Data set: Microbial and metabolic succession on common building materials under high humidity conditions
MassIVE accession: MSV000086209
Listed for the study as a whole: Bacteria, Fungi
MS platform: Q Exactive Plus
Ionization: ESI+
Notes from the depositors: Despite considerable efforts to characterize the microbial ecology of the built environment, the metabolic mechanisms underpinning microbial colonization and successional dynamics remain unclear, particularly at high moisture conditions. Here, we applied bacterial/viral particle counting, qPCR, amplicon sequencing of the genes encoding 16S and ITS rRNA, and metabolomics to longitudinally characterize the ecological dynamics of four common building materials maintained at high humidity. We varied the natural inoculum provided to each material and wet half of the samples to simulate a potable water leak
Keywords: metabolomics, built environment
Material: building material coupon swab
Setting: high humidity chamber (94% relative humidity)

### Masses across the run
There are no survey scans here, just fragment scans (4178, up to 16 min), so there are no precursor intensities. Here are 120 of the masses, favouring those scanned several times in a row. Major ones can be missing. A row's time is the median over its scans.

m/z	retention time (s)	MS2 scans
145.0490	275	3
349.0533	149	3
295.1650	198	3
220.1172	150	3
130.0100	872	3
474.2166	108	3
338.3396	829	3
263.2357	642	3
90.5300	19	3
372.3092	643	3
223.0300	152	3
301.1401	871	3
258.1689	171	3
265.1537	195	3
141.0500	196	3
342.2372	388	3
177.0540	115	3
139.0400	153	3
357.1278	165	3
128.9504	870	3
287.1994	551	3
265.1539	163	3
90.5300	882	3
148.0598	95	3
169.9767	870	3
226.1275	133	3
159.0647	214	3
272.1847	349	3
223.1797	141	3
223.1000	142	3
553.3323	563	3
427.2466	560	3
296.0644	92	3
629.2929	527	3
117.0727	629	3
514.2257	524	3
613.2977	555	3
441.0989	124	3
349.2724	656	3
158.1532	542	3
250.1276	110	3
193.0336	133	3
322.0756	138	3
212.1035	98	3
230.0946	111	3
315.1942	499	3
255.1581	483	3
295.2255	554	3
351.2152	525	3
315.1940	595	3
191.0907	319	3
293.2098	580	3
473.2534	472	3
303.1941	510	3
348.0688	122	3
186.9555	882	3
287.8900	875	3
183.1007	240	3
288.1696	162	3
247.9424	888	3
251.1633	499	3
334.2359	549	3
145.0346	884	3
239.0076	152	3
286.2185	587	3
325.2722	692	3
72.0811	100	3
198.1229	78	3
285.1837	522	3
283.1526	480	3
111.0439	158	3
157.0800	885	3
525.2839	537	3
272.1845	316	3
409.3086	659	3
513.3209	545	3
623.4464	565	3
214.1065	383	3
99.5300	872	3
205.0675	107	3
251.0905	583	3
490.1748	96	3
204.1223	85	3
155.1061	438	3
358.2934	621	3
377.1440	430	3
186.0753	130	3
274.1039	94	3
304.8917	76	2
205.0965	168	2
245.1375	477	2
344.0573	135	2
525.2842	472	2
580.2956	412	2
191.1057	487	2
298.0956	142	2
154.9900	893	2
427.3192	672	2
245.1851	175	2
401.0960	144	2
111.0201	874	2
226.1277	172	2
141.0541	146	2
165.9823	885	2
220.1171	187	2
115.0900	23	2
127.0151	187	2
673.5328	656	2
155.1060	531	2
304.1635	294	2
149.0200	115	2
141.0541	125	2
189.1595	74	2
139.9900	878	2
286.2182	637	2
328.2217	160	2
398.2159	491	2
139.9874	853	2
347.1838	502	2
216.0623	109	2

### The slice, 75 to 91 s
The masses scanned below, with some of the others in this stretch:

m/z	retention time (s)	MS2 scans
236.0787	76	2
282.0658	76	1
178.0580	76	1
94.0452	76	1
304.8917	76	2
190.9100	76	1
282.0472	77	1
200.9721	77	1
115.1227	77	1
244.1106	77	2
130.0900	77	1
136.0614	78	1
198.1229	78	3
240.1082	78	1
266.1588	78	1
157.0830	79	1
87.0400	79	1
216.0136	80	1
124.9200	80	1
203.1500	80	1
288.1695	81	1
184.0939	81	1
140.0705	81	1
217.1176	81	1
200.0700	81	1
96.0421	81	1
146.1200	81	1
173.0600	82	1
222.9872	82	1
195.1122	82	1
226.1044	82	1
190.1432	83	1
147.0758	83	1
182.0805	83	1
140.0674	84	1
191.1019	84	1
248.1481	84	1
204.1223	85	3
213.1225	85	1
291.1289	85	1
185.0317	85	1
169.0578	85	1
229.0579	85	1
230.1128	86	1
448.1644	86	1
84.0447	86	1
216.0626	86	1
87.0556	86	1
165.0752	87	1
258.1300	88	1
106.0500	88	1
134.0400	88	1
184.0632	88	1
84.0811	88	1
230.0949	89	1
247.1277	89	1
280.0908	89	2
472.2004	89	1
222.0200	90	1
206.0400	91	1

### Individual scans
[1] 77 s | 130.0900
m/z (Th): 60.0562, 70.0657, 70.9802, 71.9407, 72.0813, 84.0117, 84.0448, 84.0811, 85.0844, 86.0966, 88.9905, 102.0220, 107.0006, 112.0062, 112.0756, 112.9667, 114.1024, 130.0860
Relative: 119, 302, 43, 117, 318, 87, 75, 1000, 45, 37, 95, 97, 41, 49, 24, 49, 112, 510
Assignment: No confident match or formula.

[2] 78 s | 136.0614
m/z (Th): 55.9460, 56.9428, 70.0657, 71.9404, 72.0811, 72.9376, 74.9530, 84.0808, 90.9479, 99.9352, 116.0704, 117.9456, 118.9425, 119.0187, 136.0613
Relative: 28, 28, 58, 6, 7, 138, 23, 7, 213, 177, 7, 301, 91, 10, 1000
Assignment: Reads as inorganic or metal-containing ion. Estimated probability 0.80.

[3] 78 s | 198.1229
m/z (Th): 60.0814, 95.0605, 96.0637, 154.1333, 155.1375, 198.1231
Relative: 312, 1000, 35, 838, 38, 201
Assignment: Likely Hercynine, C[N+](C)(C)C(Cc1cnc[nH]1)C(=O)[O-] (C9H15N3O2, [M+H]+). Estimated probability 0.71. Class: Carboxylic acids and derivatives.
Peak assignments: 60.0814: C3H10N+ protonated trimethylamine | 95.0605: C5H7N2+ | 154.1333: C8H16N3+ | 198.1231: C9H16N3O2+ (precursor)
Structure candidates for C9H15N3O2 [M+H]+, most likely first: Hercynine, C[N+](C)(C)C(Cc1cnc[nH]1)C(=O)[O-], p=71% | something else, p=29%

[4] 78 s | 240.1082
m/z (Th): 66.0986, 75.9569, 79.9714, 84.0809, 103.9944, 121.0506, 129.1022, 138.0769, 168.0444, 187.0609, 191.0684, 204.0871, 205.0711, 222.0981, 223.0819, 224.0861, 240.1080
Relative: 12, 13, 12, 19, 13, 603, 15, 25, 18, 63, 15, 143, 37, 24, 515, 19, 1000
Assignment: Ion C9H14N5O3+, likely [M+H]+ of C9H13N5O3; structure open. Estimated probability 0.98. Class: Imidazopyrimidines.
Peak assignments: 121.0506: C5H5N4+ | 138.0769: C5H8N5+ | 187.0609: C9H7N4O+ | 204.0871: C9H10N5O+ | 205.0711: C9H9N4O2+ | 223.0819: C9H11N4O3+ | 240.1080: C9H14N5O3+ (precursor)

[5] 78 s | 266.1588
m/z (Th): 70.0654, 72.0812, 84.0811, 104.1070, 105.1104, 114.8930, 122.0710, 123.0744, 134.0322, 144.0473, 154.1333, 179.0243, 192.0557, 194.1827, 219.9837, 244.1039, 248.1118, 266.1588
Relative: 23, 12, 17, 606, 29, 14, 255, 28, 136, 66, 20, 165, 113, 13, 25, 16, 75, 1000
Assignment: Ion C11H24NO6+, likely [M]+ of C11H24NO6; structure open.

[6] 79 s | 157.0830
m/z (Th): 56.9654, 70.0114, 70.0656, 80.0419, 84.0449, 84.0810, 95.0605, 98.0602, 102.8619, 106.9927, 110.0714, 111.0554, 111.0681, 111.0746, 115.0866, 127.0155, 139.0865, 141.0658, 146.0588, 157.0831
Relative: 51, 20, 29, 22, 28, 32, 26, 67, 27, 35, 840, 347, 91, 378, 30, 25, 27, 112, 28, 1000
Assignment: Best ion formula, uncertain: C6H14NaO3+. This scan alone may not settle the call.

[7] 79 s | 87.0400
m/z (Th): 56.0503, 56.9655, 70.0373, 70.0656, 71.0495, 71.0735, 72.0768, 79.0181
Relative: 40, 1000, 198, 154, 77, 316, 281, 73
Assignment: No annotation.

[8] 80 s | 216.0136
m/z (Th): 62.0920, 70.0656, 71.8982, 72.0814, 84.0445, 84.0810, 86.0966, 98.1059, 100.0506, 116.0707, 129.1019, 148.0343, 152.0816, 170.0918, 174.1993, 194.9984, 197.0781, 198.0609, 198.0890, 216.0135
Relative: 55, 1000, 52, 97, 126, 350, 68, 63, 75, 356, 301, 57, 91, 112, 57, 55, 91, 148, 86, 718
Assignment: Tentative formulas, best first: C8H10NO2S2+ 0.45.

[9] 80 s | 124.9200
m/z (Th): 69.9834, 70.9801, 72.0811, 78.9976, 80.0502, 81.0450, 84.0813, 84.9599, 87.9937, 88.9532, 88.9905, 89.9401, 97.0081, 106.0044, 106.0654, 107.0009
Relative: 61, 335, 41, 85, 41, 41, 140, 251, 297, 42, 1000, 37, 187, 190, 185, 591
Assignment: Unassigned.

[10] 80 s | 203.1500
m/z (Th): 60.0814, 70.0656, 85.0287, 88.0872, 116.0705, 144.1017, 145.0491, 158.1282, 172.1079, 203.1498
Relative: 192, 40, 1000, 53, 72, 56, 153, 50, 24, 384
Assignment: Ion C8H19N4O2+, likely [M+H]+ of C8H18N4O2; structure open. Estimated probability 0.80. Class: Carboxylic acids and derivatives.
Peak assignments: 60.0814: C3H10N+ | 85.0287: C4H5O2+ | 88.0872: C3H10N3+ | 116.0705: C5H10NO2+ | 144.1017: C7H14NO2+ | 158.1282: C7H16N3O+ | 203.1498: C8H19N4O2+ (precursor)
Structure candidates for C8H18N4O2 [M+H]+, most likely first: Symmetric dimethylarginine, CN=C(NC)NCCCC(N)C(=O)O, p=21% | something else, p=79%

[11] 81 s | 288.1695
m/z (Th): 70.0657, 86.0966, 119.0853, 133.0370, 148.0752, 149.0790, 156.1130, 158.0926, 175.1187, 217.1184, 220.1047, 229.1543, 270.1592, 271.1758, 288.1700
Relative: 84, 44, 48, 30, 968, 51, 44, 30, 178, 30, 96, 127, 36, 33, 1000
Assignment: Ion C16H22N3O2+, likely [M+H]+ of C16H21N3O2; structure open. Estimated probability 0.80.
Peak assignments: 70.0657: C4H8N+ | 86.0966: C5H12N+ | 119.0853: C9H11+ | 148.0752: C9H10NO+ | 156.1130: C7H14N3O+ | 288.1700: C16H22N3O2+ (precursor)

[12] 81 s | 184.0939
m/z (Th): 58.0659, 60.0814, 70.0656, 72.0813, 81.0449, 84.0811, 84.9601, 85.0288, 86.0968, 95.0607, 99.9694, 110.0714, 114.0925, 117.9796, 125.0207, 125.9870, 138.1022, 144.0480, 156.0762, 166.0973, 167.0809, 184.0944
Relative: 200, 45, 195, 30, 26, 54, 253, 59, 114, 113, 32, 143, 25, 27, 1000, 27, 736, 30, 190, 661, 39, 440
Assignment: Composition C7H15NNaO3+; not identified further. Another ion of the same compound would help confirm this.

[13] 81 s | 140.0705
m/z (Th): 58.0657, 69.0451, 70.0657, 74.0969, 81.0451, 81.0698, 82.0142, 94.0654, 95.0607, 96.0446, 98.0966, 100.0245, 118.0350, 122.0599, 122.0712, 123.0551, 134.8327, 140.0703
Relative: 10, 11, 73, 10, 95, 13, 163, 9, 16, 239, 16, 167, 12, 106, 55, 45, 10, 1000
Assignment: Composition C7H10NO2+; not identified further.

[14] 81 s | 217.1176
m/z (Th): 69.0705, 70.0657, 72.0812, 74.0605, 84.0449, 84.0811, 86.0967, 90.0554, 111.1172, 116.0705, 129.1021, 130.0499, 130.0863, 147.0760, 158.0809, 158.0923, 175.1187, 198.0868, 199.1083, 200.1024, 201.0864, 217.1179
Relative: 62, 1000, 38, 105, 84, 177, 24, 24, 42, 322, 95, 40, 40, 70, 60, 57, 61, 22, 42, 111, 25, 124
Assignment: Ion C9H17N2O4+, likely [M+H]+ of C9H16N2O4; structure open. Estimated probability 0.97. Class: Carboxylic acids and derivatives.
Peak assignments: 69.0705: C5H9+ | 70.0657: C4H8N+ | 74.0605: C3H8NO+ | 84.0449: C4H6NO+ | 84.0811: C5H10N+ | 111.1172: C8H15+ | 116.0705: C5H10NO2+ | 129.1021: C6H13N2O+ | 130.0499: C5H8NO3+ | 130.0863: C6H12NO2+ | 147.0760: C5H11N2O3+ | 158.0809: C7H12NO3+ | 199.1083: C9H15N2O3+ | 217.1179: C9H17N2O4+ (precursor)

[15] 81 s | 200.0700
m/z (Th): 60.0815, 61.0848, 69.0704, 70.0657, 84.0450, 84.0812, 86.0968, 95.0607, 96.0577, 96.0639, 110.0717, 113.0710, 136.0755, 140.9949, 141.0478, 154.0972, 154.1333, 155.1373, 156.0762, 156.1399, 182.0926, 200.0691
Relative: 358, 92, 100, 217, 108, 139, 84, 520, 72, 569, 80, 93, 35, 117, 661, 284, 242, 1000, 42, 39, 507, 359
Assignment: Small ions: 95.0607 C5H7N2+, 86.0968 C5H12N+, 84.0450 C4H6NO+, 70.0657 C4H8N+, 69.0704 C5H9+.

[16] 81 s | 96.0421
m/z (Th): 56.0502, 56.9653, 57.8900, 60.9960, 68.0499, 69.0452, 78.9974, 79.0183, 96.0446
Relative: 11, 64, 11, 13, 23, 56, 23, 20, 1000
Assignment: Small ions: 56.0502 C3H6N+.

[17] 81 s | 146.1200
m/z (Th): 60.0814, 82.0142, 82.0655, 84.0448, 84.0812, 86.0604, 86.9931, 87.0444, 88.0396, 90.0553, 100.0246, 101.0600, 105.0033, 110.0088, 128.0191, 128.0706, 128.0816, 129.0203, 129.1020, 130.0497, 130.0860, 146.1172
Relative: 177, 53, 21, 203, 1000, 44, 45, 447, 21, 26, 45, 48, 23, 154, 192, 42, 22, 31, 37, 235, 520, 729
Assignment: Small ions: 60.0814 C3H10N+.

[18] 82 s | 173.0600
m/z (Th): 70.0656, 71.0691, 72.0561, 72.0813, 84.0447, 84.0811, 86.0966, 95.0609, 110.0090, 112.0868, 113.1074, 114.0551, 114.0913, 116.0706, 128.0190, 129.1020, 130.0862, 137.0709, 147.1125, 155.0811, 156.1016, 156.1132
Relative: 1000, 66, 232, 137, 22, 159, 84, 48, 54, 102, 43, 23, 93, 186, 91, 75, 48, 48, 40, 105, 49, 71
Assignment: Small ions: 112.0868 C5H10N3+, 84.0811 C5H10N+, 70.0656 C4H8N+.

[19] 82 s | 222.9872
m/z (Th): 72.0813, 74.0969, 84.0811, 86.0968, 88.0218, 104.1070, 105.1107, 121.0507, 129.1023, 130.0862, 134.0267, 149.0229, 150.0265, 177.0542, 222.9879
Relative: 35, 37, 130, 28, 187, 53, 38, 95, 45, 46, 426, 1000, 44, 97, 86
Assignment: Unknown.

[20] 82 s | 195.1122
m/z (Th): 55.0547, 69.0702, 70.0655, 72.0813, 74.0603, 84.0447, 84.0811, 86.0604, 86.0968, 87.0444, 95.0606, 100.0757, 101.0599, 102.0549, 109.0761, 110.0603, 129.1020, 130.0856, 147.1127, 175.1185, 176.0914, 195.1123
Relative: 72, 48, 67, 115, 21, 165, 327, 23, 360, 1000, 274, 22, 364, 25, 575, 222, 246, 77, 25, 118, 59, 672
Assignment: Ion C10H15N2O2+, likely [M+H]+ of C10H14N2O2; structure open. Estimated probability 0.78.
Peak assignments: 55.0547: C4H7+ | 69.0702: C5H9+ | 70.0655: C4H8N+ | 72.0813: C4H10N+ | 84.0447: C4H6NO+ | 84.0811: C5H10N+ | 86.0968: C5H12N+ | 87.0444: C4H7O2+ | 95.0606: C5H7N2+ | 101.0599: C5H9O2+ | 109.0761: C6H9N2+ | 110.0603: C6H8NO+ | 129.1020: C6H13N2O+ | 130.0856: C6H12NO2+ | 195.1123: C10H15N2O2+ (precursor)

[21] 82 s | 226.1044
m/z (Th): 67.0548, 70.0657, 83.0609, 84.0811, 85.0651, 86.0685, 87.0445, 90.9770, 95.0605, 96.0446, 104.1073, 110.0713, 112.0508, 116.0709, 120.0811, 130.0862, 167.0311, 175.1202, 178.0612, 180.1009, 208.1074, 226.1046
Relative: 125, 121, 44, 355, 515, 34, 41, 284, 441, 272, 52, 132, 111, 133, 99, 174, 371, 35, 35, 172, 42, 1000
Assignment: Best ion formula, uncertain: C9H17NNaO4+. Another ion of the same compound would help confirm this. Estimated probability 0.61.
Peak assignments: 67.0548: C5H7+ | 70.0657: C4H8N+ | 84.0811: C5H10N+ | 85.0651: C5H9O+ | 87.0445: C4H7O2+ | 96.0446: C5H6NO+ | 104.1073: C5H14NO+ | 116.0709: C5H10NO2+ | 120.0811: C8H10N+ | 130.0862: C6H12NO2+ | 167.0311: C6H8NaO4+ | 226.1046: C9H17NNaO4+ (precursor)

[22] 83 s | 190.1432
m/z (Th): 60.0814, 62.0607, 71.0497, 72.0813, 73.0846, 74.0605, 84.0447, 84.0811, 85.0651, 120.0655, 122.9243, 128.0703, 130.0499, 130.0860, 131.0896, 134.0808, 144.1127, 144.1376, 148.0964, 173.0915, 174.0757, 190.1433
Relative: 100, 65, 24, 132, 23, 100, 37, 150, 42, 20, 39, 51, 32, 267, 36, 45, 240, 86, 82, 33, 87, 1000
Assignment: Ion C9H20NO3+, likely [M+H]+ of C9H19NO3; structure open. Estimated probability 0.83.
Peak assignments: 60.0814: C3H10N+ | 62.0607: C2H8NO+ | 71.0497: C4H7O+ | 72.0813: C4H10N+ | 74.0605: C3H8NO+ | 84.0447: C4H6NO+ | 84.0811: C5H10N+ | 85.0651: C5H9O+ | 120.0655: C4H10NO3+ | 128.0703: C6H10NO2+ | 130.0860: C6H12NO2+ | 134.0808: C5H12NO3+ | 144.1376: C8H18NO+ | 148.0964: C6H14NO3+ | 190.1433: C9H20NO3+ (precursor)

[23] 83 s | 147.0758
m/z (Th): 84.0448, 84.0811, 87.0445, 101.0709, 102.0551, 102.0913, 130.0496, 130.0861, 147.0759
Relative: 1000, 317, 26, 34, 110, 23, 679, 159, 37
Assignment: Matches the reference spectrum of Glutamine. Formula C5H10N2O3, ion [M+H]+, structure C(=O)(O)C(N)CCC(=N)O. Belongs to Carboxylic acids and derivatives.
Peak assignments: 84.0448: C4H6NO+ | 101.0709: C4H9N2O+ | 102.0551: C4H8NO2+ | 130.0496: C5H8NO3+ | 147.0759: C5H11N2O3+ (precursor)

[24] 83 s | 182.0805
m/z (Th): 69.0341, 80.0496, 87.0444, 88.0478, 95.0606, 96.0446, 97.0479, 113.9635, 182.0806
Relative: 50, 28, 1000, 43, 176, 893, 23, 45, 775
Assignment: Composition C9H12NO3+; not identified further. Estimated probability 0.98.
Peak assignments: 69.0341: C4H5O+ | 87.0444: C4H7O2+ | 96.0446: C5H6NO+ | 182.0806: C9H12NO3+ (precursor)
Structure candidates for C9H11NO3 [M+H]+, most likely first: 4-(4-oxo-1-pyridinyl)butanoic acid, O=C(O)CCCn1ccc(=O)cc1, p=37% | O=C([O-])CCC[n+]1cccc(O)c1 (in silico), p=3% | something else, p=60%

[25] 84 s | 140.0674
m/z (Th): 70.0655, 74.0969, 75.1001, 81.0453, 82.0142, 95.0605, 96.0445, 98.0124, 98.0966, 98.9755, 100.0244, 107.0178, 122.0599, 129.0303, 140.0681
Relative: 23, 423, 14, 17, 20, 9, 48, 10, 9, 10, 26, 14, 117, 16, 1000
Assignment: Composition C5H11NNaO2+; not identified further. Another ion of the same compound would help confirm this.

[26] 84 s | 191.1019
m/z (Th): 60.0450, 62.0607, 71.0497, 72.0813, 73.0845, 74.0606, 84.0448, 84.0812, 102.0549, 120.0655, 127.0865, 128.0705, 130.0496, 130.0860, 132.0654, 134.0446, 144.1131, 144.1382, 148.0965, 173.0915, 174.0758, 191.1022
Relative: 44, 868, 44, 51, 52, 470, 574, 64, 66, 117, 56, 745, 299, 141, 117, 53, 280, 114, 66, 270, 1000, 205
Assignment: Ion C7H15N2O4+, likely [M+H]+ of C7H14N2O4; structure open. Estimated probability 0.91.
Peak assignments: 60.0450: C2H6NO+ | 62.0607: C2H8NO+ | 71.0497: C4H7O+ | 72.0813: C4H10N+ | 74.0606: C3H8NO+ | 84.0448: C4H6NO+ | 84.0812: C5H10N+ | 102.0549: C4H8NO2+ | 120.0655: C4H10NO3+ | 127.0865: C6H11N2O+ | 128.0705: C6H10NO2+ | 130.0496: C5H8NO3+ | 130.0860: C6H12NO2+ | 132.0654: C5H10NO3+ | 134.0446: C4H8NO4+ | 148.0965: C6H14NO3+ | 173.0915: C7H13N2O3+ | 174.0758: C7H12NO4+ | 191.1022: C7H15N2O4+ (precursor)

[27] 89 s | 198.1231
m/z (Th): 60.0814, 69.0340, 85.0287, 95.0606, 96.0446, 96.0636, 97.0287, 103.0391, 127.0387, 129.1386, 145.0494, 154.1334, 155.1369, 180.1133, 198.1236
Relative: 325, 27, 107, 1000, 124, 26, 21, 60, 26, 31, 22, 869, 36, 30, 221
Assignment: Composition C9H16N3O2+; not identified further. Estimated probability 1.00. Class: Carboxylic acids and derivatives.
Peak assignments: 60.0814: C3H10N+ | 85.0287: C4H5O2+ | 95.0606: C5H7N2+ | 96.0446: C5H6NO+ | 154.1334: C8H16N3+ | 198.1236: C9H16N3O2+ (precursor)

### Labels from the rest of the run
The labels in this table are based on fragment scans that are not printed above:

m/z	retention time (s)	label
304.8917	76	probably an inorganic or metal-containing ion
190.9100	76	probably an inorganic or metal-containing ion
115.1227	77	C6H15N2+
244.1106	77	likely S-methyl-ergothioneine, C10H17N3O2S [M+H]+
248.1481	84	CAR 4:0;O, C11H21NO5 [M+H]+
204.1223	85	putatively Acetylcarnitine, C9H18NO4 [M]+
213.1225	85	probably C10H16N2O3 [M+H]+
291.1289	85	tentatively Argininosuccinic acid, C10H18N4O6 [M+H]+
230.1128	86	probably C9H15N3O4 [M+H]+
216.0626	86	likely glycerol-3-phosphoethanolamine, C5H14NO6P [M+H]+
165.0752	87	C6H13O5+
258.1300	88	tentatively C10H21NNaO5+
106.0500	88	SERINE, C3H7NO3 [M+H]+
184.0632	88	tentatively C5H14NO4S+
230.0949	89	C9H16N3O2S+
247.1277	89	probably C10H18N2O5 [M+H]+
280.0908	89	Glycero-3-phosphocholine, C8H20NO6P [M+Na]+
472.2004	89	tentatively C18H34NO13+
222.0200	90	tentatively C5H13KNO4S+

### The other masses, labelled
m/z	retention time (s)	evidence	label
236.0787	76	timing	probably [M+K]+ of the molecule that gives 198.1229 (likely Hercynine)
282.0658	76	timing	probably [M+K]+ of the molecule that gives 244.1106 (likely S-methyl-ergothioneine)
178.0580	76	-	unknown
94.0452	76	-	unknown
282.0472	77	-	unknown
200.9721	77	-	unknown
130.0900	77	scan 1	unknown
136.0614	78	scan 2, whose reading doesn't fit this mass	unknown
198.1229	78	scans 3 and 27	likely Hercynine, C9H15N3O2 [M+H]+
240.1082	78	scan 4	probably C9H13N5O3 [M+H]+
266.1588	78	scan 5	probably C11H24NO6 [M]+
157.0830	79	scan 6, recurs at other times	tentatively C6H14NaO3+ (perhaps background, or a peak's tail)
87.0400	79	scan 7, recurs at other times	unknown (perhaps background, or a peak's tail)
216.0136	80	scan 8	unknown
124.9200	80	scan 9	unknown
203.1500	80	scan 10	probably C8H18N4O2 [M+H]+
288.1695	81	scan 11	probably C16H21N3O2 [M+H]+
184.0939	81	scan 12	probably C7H15NNaO3+
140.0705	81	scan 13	probably C7H10NO2+
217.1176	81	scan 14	probably C9H16N2O4 [M+H]+
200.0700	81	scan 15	unknown
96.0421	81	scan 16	unknown
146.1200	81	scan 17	unknown
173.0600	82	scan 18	unknown
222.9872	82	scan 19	unknown
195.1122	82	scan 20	probably C10H14N2O2 [M+H]+
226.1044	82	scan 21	tentatively C9H17NNaO4+
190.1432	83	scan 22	probably C9H19NO3 [M+H]+
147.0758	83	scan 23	putatively Glutamine, C5H10N2O3 [M+H]+
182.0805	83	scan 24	C9H12NO3+
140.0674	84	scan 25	probably C5H11NNaO2+
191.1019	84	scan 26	probably C7H14N2O4 [M+H]+
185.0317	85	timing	probably [M+K]+ of the molecule that gives 147.0758 (putatively Glutamine)
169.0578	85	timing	probably [M+Na]+ of the molecule that gives 147.0758 (putatively Glutamine)
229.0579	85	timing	probably [M+K]+ of the molecule that gives 191.1019 (C7H14N2O4)
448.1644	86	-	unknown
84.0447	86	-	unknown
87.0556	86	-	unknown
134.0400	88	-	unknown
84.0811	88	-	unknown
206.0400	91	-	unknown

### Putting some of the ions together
- At 77 s, 2 masses probably come from one molecule, likely S-methyl-ergothioneine (C10H17N3O2S): 244.1106 [M+H]+ and 282.0658 [M+K]+.
- At 78 s, 2 masses probably come from one molecule, likely Hercynine (C9H15N3O2): 198.1229 [M+H]+ and 236.0787 [M+K]+.
- At 83 s, 3 masses probably come from one molecule, putatively Glutamine (C5H10N2O3): 147.0758 [M+H]+, 169.0578 [M+Na]+ and 185.0317 [M+K]+.
- At 84 s, 2 masses probably come from one molecule, C7H14N2O4: 191.1019 [M+H]+ and 229.0579 [M+K]+.